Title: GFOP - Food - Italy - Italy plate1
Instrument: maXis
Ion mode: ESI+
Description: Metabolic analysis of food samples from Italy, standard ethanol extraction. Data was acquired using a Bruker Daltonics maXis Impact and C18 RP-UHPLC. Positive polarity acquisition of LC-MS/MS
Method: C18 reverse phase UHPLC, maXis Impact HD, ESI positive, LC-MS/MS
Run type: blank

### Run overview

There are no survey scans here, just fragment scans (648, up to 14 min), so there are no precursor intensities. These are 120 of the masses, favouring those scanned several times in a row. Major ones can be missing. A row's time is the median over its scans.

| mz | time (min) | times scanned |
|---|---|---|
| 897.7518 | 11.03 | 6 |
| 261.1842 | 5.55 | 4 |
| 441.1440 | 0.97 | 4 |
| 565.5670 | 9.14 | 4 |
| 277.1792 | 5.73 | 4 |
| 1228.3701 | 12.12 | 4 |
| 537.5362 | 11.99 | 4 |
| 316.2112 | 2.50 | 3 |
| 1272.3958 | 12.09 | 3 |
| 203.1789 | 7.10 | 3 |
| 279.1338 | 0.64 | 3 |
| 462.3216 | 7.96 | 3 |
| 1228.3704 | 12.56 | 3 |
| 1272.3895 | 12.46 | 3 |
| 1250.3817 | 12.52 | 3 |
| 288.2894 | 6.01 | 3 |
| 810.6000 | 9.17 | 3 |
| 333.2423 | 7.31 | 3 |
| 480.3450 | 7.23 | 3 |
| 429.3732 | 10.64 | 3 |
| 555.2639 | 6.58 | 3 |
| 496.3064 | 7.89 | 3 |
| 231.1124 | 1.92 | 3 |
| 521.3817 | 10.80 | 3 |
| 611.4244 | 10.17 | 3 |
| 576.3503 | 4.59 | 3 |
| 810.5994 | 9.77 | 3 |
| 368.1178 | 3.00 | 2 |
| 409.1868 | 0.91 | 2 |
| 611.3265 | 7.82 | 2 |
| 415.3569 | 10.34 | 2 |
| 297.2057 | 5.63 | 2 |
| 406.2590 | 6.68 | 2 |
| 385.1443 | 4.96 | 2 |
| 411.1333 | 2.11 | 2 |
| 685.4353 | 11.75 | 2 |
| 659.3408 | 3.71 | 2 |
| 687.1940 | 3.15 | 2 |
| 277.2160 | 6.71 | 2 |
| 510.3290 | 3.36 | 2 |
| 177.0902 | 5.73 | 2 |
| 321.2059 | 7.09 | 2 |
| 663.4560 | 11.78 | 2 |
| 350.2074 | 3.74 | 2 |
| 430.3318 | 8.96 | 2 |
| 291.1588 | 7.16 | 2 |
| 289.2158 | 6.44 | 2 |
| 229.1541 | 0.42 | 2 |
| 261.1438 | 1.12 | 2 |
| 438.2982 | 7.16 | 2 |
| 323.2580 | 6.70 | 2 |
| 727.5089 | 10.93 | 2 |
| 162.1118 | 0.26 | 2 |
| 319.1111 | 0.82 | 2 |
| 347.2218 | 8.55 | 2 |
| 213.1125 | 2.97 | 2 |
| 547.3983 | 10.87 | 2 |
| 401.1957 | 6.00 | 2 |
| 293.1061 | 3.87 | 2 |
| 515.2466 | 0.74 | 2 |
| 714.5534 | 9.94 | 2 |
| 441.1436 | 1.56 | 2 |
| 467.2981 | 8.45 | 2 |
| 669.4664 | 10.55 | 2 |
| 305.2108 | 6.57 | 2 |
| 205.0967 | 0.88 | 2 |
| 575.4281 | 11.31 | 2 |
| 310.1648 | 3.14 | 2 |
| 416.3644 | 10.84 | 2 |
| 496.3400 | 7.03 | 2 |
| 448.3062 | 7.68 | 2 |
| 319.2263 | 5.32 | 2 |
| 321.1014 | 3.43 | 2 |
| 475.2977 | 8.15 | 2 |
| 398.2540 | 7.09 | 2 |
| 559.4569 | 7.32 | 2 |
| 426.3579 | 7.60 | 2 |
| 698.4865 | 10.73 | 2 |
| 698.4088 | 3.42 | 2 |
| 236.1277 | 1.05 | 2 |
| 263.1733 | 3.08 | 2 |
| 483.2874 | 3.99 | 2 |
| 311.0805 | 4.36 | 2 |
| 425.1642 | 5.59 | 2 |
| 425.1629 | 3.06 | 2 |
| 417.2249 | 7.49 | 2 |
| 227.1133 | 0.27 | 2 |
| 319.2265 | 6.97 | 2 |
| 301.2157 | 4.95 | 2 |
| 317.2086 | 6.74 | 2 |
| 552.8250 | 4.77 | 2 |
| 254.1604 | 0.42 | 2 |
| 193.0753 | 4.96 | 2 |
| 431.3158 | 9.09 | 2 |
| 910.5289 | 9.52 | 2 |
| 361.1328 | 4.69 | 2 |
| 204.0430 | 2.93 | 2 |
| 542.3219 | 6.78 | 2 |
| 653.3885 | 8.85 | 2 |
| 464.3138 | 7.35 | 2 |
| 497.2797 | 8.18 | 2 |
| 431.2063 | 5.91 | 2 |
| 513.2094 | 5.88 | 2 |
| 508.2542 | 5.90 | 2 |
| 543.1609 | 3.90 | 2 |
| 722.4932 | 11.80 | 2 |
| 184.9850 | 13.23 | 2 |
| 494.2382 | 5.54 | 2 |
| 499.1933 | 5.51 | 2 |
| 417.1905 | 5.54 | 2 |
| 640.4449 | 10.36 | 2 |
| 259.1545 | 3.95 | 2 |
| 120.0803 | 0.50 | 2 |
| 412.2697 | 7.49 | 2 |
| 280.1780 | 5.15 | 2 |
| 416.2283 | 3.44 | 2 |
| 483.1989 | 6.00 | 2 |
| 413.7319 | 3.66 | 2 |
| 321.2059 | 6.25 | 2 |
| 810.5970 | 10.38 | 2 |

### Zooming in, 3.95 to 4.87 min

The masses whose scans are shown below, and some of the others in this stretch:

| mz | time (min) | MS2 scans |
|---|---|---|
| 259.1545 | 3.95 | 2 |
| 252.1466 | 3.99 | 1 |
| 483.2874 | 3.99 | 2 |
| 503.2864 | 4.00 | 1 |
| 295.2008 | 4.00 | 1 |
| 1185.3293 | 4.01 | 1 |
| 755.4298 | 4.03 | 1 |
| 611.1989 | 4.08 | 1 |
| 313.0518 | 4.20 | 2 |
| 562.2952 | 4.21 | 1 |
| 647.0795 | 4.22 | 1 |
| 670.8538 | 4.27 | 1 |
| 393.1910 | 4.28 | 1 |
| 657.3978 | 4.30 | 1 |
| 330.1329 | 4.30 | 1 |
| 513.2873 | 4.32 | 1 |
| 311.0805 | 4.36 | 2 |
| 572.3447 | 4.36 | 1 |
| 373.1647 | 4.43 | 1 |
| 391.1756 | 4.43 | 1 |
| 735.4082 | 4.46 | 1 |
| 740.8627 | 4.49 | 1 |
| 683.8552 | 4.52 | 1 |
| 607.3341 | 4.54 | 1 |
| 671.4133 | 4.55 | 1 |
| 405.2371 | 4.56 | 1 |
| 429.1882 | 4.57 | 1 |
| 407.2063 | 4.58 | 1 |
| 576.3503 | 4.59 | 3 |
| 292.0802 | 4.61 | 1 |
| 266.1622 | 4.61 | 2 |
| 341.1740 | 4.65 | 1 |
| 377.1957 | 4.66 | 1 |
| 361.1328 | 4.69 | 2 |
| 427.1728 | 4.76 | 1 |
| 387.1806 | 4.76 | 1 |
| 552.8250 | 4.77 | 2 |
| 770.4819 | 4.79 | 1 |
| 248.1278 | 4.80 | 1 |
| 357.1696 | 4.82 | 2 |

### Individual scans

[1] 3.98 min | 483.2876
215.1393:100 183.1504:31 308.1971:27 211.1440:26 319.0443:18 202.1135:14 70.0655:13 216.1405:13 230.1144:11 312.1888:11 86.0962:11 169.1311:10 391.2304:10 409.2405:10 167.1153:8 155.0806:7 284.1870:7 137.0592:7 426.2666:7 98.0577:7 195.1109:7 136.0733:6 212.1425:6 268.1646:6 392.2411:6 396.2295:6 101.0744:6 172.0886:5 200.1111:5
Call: By mass alone: 86.0962 C5H12N+, 70.0655 C4H8N+. Formula: undetermined. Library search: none.

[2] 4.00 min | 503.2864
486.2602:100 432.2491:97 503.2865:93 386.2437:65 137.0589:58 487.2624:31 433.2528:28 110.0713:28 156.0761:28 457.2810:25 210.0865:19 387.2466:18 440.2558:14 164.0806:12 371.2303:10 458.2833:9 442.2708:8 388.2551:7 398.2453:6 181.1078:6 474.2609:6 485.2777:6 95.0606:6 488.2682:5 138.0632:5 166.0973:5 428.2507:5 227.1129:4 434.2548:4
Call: Ion formula probably C26H39N4O6+. Confidence 0.80.
Peaks:
  m/z 503.2865 C26H39N4O6+ precursor
  m/z 486.2602 C26H36N3O6+ loss of NH3
  m/z 485.2777 C26H37N4O5+ loss of H2O
  m/z 474.2609 C25H36N3O6+ loss of CH3N
  m/z 457.2810 C25H37N4O4+ loss of CH2O2
  m/z 442.2708 C25H36N3O4+ loss of CH3NO2
  m/z 440.2558 C25H34N3O4+ loss of CH5NO2
  m/z 432.2491 C23H34N3O5+ loss of C3H5NO
  m/z 428.2507 C24H34N3O4+ loss of C2H5NO2
  m/z 398.2453 C23H32N3O3+ loss of C3H7NO3
  m/z 386.2437 C22H32N3O3+ loss of C4H7NO3
  m/z 227.1129 C9H15N4O3+
  m/z 210.0865 C9H12N3O3+
  m/z 166.0973 C8H12N3O+
  m/z 164.0806 C8H10N3O+
  m/z 156.0761 C6H10N3O2+
  m/z 137.0589 C8H9O2+
  m/z 110.0713 C5H8N3+
  m/z 95.0606 C5H7N2+

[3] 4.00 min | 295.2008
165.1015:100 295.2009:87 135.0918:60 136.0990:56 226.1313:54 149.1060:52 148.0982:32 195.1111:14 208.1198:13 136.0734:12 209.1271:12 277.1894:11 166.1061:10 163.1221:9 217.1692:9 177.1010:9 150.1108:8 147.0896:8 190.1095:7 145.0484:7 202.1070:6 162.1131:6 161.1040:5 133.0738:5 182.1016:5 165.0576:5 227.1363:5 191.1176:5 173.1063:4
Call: C16H27N2O3+; most likely C16H26N2O3 as [M+H]+. No structure assigned. Confidence 0.80.
Chance of each structure for C16H26N2O3 [M+H]+:
  N,N-dimethyl-4-(1,4,7-trioxa-10-azacyclododec-10-yl)aniline, CN(C)c1ccc(N2CCOCCOCCOCC2)cc1: 15%
  N,N-dimethyl-3-(1,4,7-trioxa-10-azacyclododec-10-yl)aniline, CN(C)c1cccc(N2CCOCCOCCOCC2)c1: 10%
  N-[3-[2-(2-ethoxyethoxy)ethyl-ethylamino]phenyl]acetamide, CCOCCOCCN(CC)c1cccc(NC(C)=O)c1: 6%
  other: 69%
Peaks:
  m/z 295.2009 C16H27N2O3+ precursor
  m/z 277.1894 C16H25N2O2+ loss of H2O
  m/z 226.1313 C11H18N2O3+•
  m/z 217.1692 C14H21N2+ loss of C2H6O3
  m/z 209.1271 C11H17N2O2+ loss of C5H10O
  m/z 208.1198 C11H16N2O2+•
  m/z 195.1111 C10H15N2O2+ loss of C6H12O
  m/z 191.1176 C11H15N2O+ loss of C5H12O2
  m/z 177.1010 C10H13N2O+ loss of C6H14O2
  m/z 165.1015 C9H13N2O+ loss of C7H14O2
  m/z 163.1221 C10H15N2+ loss of C6H12O3
  m/z 149.1060 C9H13N2+ loss of C7H14O3
  m/z 148.0982 C9H12N2+•
  m/z 136.0990 C8H12N2+•
  m/z 135.0918 C8H11N2+ loss of C8H16O3

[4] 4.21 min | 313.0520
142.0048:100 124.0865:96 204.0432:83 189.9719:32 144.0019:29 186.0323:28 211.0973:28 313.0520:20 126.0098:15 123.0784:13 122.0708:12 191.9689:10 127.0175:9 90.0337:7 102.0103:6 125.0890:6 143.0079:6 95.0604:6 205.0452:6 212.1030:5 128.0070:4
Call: [M+H]+ of C12H13ClN4O2S; best candidate, uncertain: Cc1cc(C)nc(NS(=O)(=O)c2ccc(N)c(Cl)c2)n1. Confidence 0.65.
Chance of each structure for C12H13ClN4O2S [M+H]+:
  Cc1cc(C)nc(NS(=O)(=O)c2ccc(N)c(Cl)c2)n1: 65%
  Cc1cc(C)nc(NS(=O)(=O)c2ccc(N)cc2Cl)n1: 5%
  other: 30%
Peaks:
  m/z 313.0520 C12H14ClN4O2S+ precursor
  m/z 211.0973 C12H11N4+
  m/z 204.0432 C11H9ClN2+•
  m/z 189.9719 C6H5ClNO2S+ loss of C6H9N3
  m/z 142.0048 C6H5ClNO+ loss of C6H9N3OS
  m/z 126.0098 C6H5ClN+ loss of C6H9N3O2S
  m/z 124.0865 C6H10N3+ loss of C6H4ClNO2S
  m/z 123.0784 C6H9N3+•
  m/z 122.0708 C6H8N3+ loss of C6H6ClNO2S
  m/z 102.0103 C4H5ClN+
  m/z 95.0604 C5H7N2+
  m/z 90.0337 C6H4N+

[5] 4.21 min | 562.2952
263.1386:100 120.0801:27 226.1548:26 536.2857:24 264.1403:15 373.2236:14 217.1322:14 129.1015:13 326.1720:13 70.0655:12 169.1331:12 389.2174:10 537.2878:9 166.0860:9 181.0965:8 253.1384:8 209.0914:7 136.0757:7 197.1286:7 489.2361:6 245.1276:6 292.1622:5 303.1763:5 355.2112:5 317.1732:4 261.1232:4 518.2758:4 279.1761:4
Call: By mass alone: 136.0757 C8H10NO+, 120.0801 C8H10N+, 70.0655 C4H8N+. Commonly read as 120.0801 (phenylalanine immonium), though other structures fit. Formula: undetermined. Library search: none.

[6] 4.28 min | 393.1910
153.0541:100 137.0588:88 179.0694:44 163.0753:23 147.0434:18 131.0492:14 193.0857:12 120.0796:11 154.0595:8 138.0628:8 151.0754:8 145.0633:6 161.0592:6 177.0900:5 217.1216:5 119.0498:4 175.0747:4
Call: Formula candidates: C22H25N4O3+, score 0.28. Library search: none.

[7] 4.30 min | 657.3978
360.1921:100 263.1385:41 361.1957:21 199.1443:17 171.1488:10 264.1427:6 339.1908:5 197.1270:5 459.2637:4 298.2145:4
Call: [M+H]+ of C34H52N6O7; probably CC(C)C(N)C(=O)NC(C(=O)NC(C(=O)N1CCCC1C(=O)N1CCCC1C(=O)NC(Cc1ccccc1)C(=O)O)C(C)C)C(C)C or a near isomer. Confidence 0.72.
Peaks:
  m/z 298.2145 C20H28NO+
  m/z 263.1385 C14H19N2O3+
  m/z 199.1443 C10H19N2O2+
  m/z 197.1270 C10H17N2O2+
  m/z 171.1488 C9H19N2O+

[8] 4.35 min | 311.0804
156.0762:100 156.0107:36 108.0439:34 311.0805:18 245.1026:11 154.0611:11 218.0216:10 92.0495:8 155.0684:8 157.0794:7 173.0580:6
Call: [M+H]+ of C12H14N4O4S, probably Sulfadimethoxine, COc1cc(NS(=O)(=O)c2ccc(N)cc2)nc(OC)n1. Confidence 0.79.
Chance of each structure for C12H14N4O4S [M+H]+:
  Sulfadimethoxine, COc1cc(NS(=O)(=O)c2ccc(N)cc2)nc(OC)n1: 79%
  sulphamoprine, COc1cc(OC)nc(NS(=O)(=O)c2ccc(N)cc2)n1: 9%
  Sulfadoxine, COc1ncnc(NS(=O)(=O)c2ccc(N)cc2)c1OC: 5%
  other: 7%
Peaks:
  m/z 311.0805 C12H15N4O4S+ precursor
  m/z 245.1026 C12H13N4O2+ loss of H2O2S
  m/z 218.0216 C6H8N3O4S+ loss of C6H7N
  m/z 156.0762 C6H10N3O2+ loss of C6H5NO2S
  m/z 156.0107 C6H6NO2S+ loss of C6H9N3O2
  m/z 154.0611 C6H8N3O2+ loss of C6H7NO2S
  m/z 108.0439 C6H6NO+
  m/z 92.0495 C6H6N+

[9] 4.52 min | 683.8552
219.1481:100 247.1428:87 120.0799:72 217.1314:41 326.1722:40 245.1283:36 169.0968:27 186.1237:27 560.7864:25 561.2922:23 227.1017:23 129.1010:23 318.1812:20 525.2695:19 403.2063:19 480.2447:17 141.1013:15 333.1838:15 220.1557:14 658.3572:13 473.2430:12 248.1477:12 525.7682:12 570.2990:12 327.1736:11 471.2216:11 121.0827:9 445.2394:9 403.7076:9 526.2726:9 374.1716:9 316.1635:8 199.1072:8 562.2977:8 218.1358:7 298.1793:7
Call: By mass alone: 120.0799 C8H10N+. Commonly read as 120.0799 (phenylalanine immonium), though other structures fit. Formula: undetermined. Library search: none.

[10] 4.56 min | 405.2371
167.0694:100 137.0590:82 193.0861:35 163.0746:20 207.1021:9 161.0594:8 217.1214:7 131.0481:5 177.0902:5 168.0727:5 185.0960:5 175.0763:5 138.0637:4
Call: Ion formula probably C18H39NaO6P+. This spectrum alone may not be enough to confirm it. Confidence 0.55.
Peaks:
  m/z 177.0902 C11H13O2+
  m/z 167.0694 C9H11O3+
  m/z 163.0746 C10H11O2+
  m/z 137.0590 C8H9O2+
  m/z 131.0481 C9H7O+

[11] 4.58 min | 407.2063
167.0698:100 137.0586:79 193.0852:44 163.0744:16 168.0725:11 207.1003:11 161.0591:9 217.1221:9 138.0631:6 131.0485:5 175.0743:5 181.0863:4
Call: [M+H]+ of C22H30O7; best candidate, uncertain: COc1cc(CCC(O)CC(O)CCc2cc(OC)c(O)c(OC)c2)ccc1O. Confidence 0.66.
Chance of each structure for C22H30O7 [M+H]+:
  COc1cc(CCC(O)CC(O)CCc2cc(OC)c(O)c(OC)c2)ccc1O: 66%
  other: 34%
Peaks:
  m/z 217.1221 C14H17O2+ loss of C8H14O5
  m/z 207.1003 C12H15O3+
  m/z 193.0852 C11H13O3+
  m/z 181.0863 C10H13O3+
  m/z 175.0743 C11H11O2+
  m/z 167.0698 C9H11O3+
  m/z 163.0744 C10H11O2+
  m/z 161.0591 C10H9O2+
  m/z 137.0586 C8H9O2+
  m/z 131.0485 C9H7O+

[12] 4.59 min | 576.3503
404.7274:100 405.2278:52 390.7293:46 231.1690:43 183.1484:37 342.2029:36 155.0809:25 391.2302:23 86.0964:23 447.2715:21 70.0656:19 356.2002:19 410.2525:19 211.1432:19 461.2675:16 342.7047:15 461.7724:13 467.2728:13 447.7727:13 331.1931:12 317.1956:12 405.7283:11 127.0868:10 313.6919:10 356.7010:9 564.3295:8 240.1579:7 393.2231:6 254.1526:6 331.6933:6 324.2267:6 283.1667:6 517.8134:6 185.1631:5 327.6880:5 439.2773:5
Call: By mass alone: 127.0868 C6H11N2O+, 86.0964 C5H12N+, 70.0656 C4H8N+. Commonly read as 86.0964 (leucine or isoleucine immonium), 70.0656 (proline immonium), though other structures fit. Formula: undetermined. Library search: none.

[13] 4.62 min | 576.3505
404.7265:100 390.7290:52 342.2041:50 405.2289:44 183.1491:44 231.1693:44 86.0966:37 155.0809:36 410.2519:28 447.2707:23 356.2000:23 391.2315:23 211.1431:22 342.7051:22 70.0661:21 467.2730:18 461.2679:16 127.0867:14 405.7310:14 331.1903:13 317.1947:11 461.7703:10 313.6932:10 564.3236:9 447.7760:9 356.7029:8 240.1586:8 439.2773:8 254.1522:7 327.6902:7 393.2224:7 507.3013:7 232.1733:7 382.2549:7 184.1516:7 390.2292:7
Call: Ion formula probably C28H46N7O6+. This spectrum alone may not be enough to confirm it. Confidence 0.52.
Peaks:
  m/z 467.2730 C25H35N6O3+
  m/z 393.2224 C18H29N6O4+ loss of C10H17NO2
  m/z 331.1903 C20H27O4+
  m/z 254.1522 C17H20NO+
  m/z 240.1586 C13H22NO3+
  m/z 231.1693 C11H23N2O3+
  m/z 211.1431 C11H19N2O2+
  m/z 183.1491 C10H19N2O+
  m/z 155.0809 C7H11N2O2+
  m/z 127.0867 C6H11N2O+
  m/z 86.0966 C5H12N+

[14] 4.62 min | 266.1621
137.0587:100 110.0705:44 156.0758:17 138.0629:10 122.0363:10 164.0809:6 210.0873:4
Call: By mass alone: 156.0758 C6H10N3O2+. Formula candidates: C12H20N5O2+, score 0.14. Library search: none.

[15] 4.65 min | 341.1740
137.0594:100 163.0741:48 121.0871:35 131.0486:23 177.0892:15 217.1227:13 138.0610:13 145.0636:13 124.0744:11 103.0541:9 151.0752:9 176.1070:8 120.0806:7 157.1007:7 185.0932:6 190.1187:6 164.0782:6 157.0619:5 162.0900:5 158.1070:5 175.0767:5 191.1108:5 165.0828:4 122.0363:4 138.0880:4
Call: Composition C21H25O4+; not identified further. Confidence 1.00.
Peaks:
  m/z 217.1227 C14H17O2+ loss of C7H8O2
  m/z 177.0892 C11H13O2+ loss of C10H12O2
  m/z 163.0741 C10H11O2+ loss of C11H14O2
  m/z 157.1007 C12H13+ loss of C9H12O4
  m/z 151.0752 C9H11O2+ loss of C12H14O2
  m/z 145.0636 C10H9O+ loss of C11H16O3
  m/z 137.0594 C8H9O2+
  m/z 131.0486 C9H7O+
  m/z 103.0541 C8H7+

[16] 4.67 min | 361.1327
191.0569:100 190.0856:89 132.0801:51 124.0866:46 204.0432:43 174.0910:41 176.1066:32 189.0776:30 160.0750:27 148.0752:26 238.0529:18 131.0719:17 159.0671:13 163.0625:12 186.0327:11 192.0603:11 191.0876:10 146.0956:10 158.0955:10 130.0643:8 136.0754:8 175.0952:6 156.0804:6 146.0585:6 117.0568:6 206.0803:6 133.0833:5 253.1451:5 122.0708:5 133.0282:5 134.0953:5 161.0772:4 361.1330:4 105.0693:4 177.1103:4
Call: C17H21N4O3S+; most likely C17H20N4O3S as [M+H]+. No structure assigned. Confidence 0.92.
Chance of each structure for C17H20N4O3S [M+H]+:
  Cc1cc(C)nc(NS(=O)(=O)c2ccc3c(c2)C(C)(C)CC(=O)N3)n1 (in silico): 15%
  CC(=O)C=C(C)Nc1ccc(S(=O)(=O)Nc2nc(C)cc(C)n2)cc1: 4%
  other: 81%
Peaks:
  m/z 361.1330 C17H21N4O3S+ precursor
  m/z 253.1451 C15H17N4+ loss of C2H4O3S
  m/z 238.0529 C11H12NO3S+ loss of C6H9N3
  m/z 206.0803 C11H12NO3+ loss of C6H9N3S
  m/z 190.0856 C11H12NO2+ loss of C6H9N3OS
  m/z 176.1066 C11H14NO+ loss of C6H7N3O2S
  m/z 174.0910 C11H12NO+ loss of C6H9N3O2S
  m/z 163.0625 C9H9NO2+•
  m/z 160.0750 C10H10NO+
  m/z 158.0955 C11H12N+
  m/z 156.0804 C11H10N+
  m/z 148.0752 C9H10NO+
  m/z 146.0956 C10H12N+
  m/z 136.0754 C8H10NO+
  m/z 134.0953 C9H12N+
  m/z 133.0282 C8H5O2+
  m/z 132.0801 C9H10N+
  m/z 131.0719 C9H9N+•
  m/z 130.0643 C9H8N+
  m/z 124.0866 C6H10N3+
  m/z 122.0708 C6H8N3+
  m/z 105.0693 C8H9+

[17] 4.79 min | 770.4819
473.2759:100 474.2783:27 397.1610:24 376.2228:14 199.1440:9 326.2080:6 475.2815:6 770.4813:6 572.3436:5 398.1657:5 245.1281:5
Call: C40H64N7O8+; most likely C40H63N7O8 as [M+H]+. No structure assigned. Confidence 0.95.
Chance of each structure for C40H63N7O8 [M+H]+:
  CC(C)CC(NC(=O)C(Cc1ccccc1)NC(=O)C1CCCN1C(=O)C1CCCN1C(=O)C(NC(=O)C(NC(=O)C(N)C(C)C)C(C)C)C(C)C)C(=O)O (in silico): 15%
  other: 85%
Peaks:
  m/z 770.4813 C40H64N7O8+ precursor
  m/z 572.3436 C30H46N5O6+ loss of C10H18N2O2
  m/z 245.1281 C14H17N2O2+
  m/z 199.1440 C10H19N2O2+

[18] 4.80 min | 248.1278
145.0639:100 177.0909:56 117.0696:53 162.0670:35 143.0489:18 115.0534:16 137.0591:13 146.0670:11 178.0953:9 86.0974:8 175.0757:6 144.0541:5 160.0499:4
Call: Composition C14H18NO3+; not identified further. Confidence 0.99.
Peaks:
  m/z 177.0909 C11H13O2+ loss of C3H5NO
  m/z 175.0757 C11H11O2+ loss of C3H7NO
  m/z 162.0670 C10H10O2+•
  m/z 145.0639 C10H9O+ loss of C4H9NO2
  m/z 143.0489 C10H7O+ loss of C4H11NO2
  m/z 137.0591 C8H9O2+ loss of C6H9NO
  m/z 117.0696 C9H9+ loss of C5H9NO3
  m/z 115.0534 C9H7+ loss of C5H11NO3

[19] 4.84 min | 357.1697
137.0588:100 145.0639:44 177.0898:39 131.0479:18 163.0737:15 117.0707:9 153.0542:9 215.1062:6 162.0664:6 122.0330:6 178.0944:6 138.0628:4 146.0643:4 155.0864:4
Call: [M+H-H2O]+ of C21H26O6, probably Hexahydrocurcumin, COc1cc(CCC(=O)CC(O)CCc2ccc(O)c(OC)c2)ccc1O. Confidence 0.72.
Chance of each structure:
  Hexahydrocurcumin, COc1cc(CCC(=O)CC(O)CCc2ccc(O)c(OC)c2)ccc1O as [M+H-H2O]+: 72%
  Gingerenone A, COc1cc(CCC=CC(=O)CCc2ccc(O)c(OC)c2)ccc1O as [M+H]+: 4%
  other: 24%
Peaks:
  m/z 215.1062 C14H15O2+ loss of C7H10O3
  m/z 177.0898 C11H13O2+ loss of C10H12O3
  m/z 163.0737 C10H11O2+ loss of C11H14O3
  m/z 153.0542 C8H9O3+
  m/z 145.0639 C10H9O+
  m/z 137.0588 C8H9O2+
  m/z 131.0479 C9H7O+

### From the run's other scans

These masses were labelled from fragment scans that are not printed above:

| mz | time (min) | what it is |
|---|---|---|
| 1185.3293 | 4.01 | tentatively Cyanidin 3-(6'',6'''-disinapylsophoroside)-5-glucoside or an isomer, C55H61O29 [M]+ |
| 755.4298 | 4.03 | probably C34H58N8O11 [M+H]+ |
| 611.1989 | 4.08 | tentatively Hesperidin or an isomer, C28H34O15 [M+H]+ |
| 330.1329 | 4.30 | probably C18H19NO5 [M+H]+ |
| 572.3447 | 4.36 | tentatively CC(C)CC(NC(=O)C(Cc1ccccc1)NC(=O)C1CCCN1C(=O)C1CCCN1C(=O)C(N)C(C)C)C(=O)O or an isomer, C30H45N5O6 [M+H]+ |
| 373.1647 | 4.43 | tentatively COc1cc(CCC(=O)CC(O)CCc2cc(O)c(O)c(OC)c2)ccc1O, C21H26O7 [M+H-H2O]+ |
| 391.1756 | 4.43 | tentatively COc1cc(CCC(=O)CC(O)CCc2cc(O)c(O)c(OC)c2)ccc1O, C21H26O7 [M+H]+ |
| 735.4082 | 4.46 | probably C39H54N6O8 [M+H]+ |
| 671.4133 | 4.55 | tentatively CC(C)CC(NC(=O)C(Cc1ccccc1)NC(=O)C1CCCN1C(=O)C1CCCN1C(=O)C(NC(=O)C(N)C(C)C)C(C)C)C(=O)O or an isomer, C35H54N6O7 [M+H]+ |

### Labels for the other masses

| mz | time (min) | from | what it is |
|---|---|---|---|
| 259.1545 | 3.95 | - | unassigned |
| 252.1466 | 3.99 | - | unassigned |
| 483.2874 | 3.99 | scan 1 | unassigned |
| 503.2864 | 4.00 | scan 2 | tentatively C26H39N4O6+ |
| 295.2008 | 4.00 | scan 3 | probably C16H26N2O3 [M+H]+ |
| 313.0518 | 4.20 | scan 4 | tentatively Cc1cc(C)nc(NS(=O)(=O)c2ccc(N)c(Cl)c2)n1, C12H13ClN4O2S [M+H]+, often an added standard |
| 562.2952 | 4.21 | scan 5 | unassigned |
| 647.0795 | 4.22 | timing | probably [2M+Na]+ of the molecule that gives 313.0518 (tentatively Cc1cc(C)nc(NS(=O)(=O)c2ccc(N)c(Cl)c2)n1), often an added standard |
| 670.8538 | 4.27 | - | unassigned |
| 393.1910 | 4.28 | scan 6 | unassigned |
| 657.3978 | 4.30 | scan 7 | likely CC(C)C(N)C(=O)NC(C(=O)NC(C(=O)N1CCCC1C(=O)N1CCCC1C(=O)NC(Cc1ccccc1)C(=O)O)C(C)C)C(C)C or an isomer, C34H52N6O7 [M+H]+ |
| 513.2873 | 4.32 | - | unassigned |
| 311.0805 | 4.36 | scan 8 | likely Sulfadimethoxine, C12H14N4O4S [M+H]+, often an added standard |
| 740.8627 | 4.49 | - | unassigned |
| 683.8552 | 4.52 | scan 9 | unassigned |
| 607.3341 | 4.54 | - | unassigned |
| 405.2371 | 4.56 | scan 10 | tentatively C18H39NaO6P+ |
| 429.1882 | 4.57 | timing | probably [M+Na]+ of the molecule that gives 407.2063 (C22H30O7) |
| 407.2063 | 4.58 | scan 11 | tentatively COc1cc(CCC(O)CC(O)CCc2cc(OC)c(O)c(OC)c2)ccc1O, C22H30O7 [M+H]+ |
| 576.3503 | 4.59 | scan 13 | tentatively C28H46N7O6+ |
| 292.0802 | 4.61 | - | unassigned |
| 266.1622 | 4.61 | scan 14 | unassigned |
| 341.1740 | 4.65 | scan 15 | C21H25O4+ |
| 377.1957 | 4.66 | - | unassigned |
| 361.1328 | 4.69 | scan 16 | probably C17H20N4O3S [M+H]+ |
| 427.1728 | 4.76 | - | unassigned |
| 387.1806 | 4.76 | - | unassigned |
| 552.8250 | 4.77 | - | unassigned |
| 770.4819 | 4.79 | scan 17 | probably C40H63N7O8 [M+H]+ |
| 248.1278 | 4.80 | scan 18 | C14H18NO3+ |
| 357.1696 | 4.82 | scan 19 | likely Hexahydrocurcumin, C21H26O6 [M+H-H2O]+ |

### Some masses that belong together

- At 4.20 min, 2 masses probably come from one molecule, tentatively Cc1cc(C)nc(NS(=O)(=O)c2ccc(N)c(Cl)c2)n1 (C12H13ClN4O2S), often an added standard: 313.0518 [M+H]+ and 647.0795 [2M+Na]+.
- At 4.58 min, 2 masses probably come from one molecule, tentatively COc1cc(CCC(O)CC(O)CCc2cc(OC)c(O)c(OC)c2)ccc1O (C22H30O7): 407.2063 [M+H]+ and 429.1882 [M+Na]+.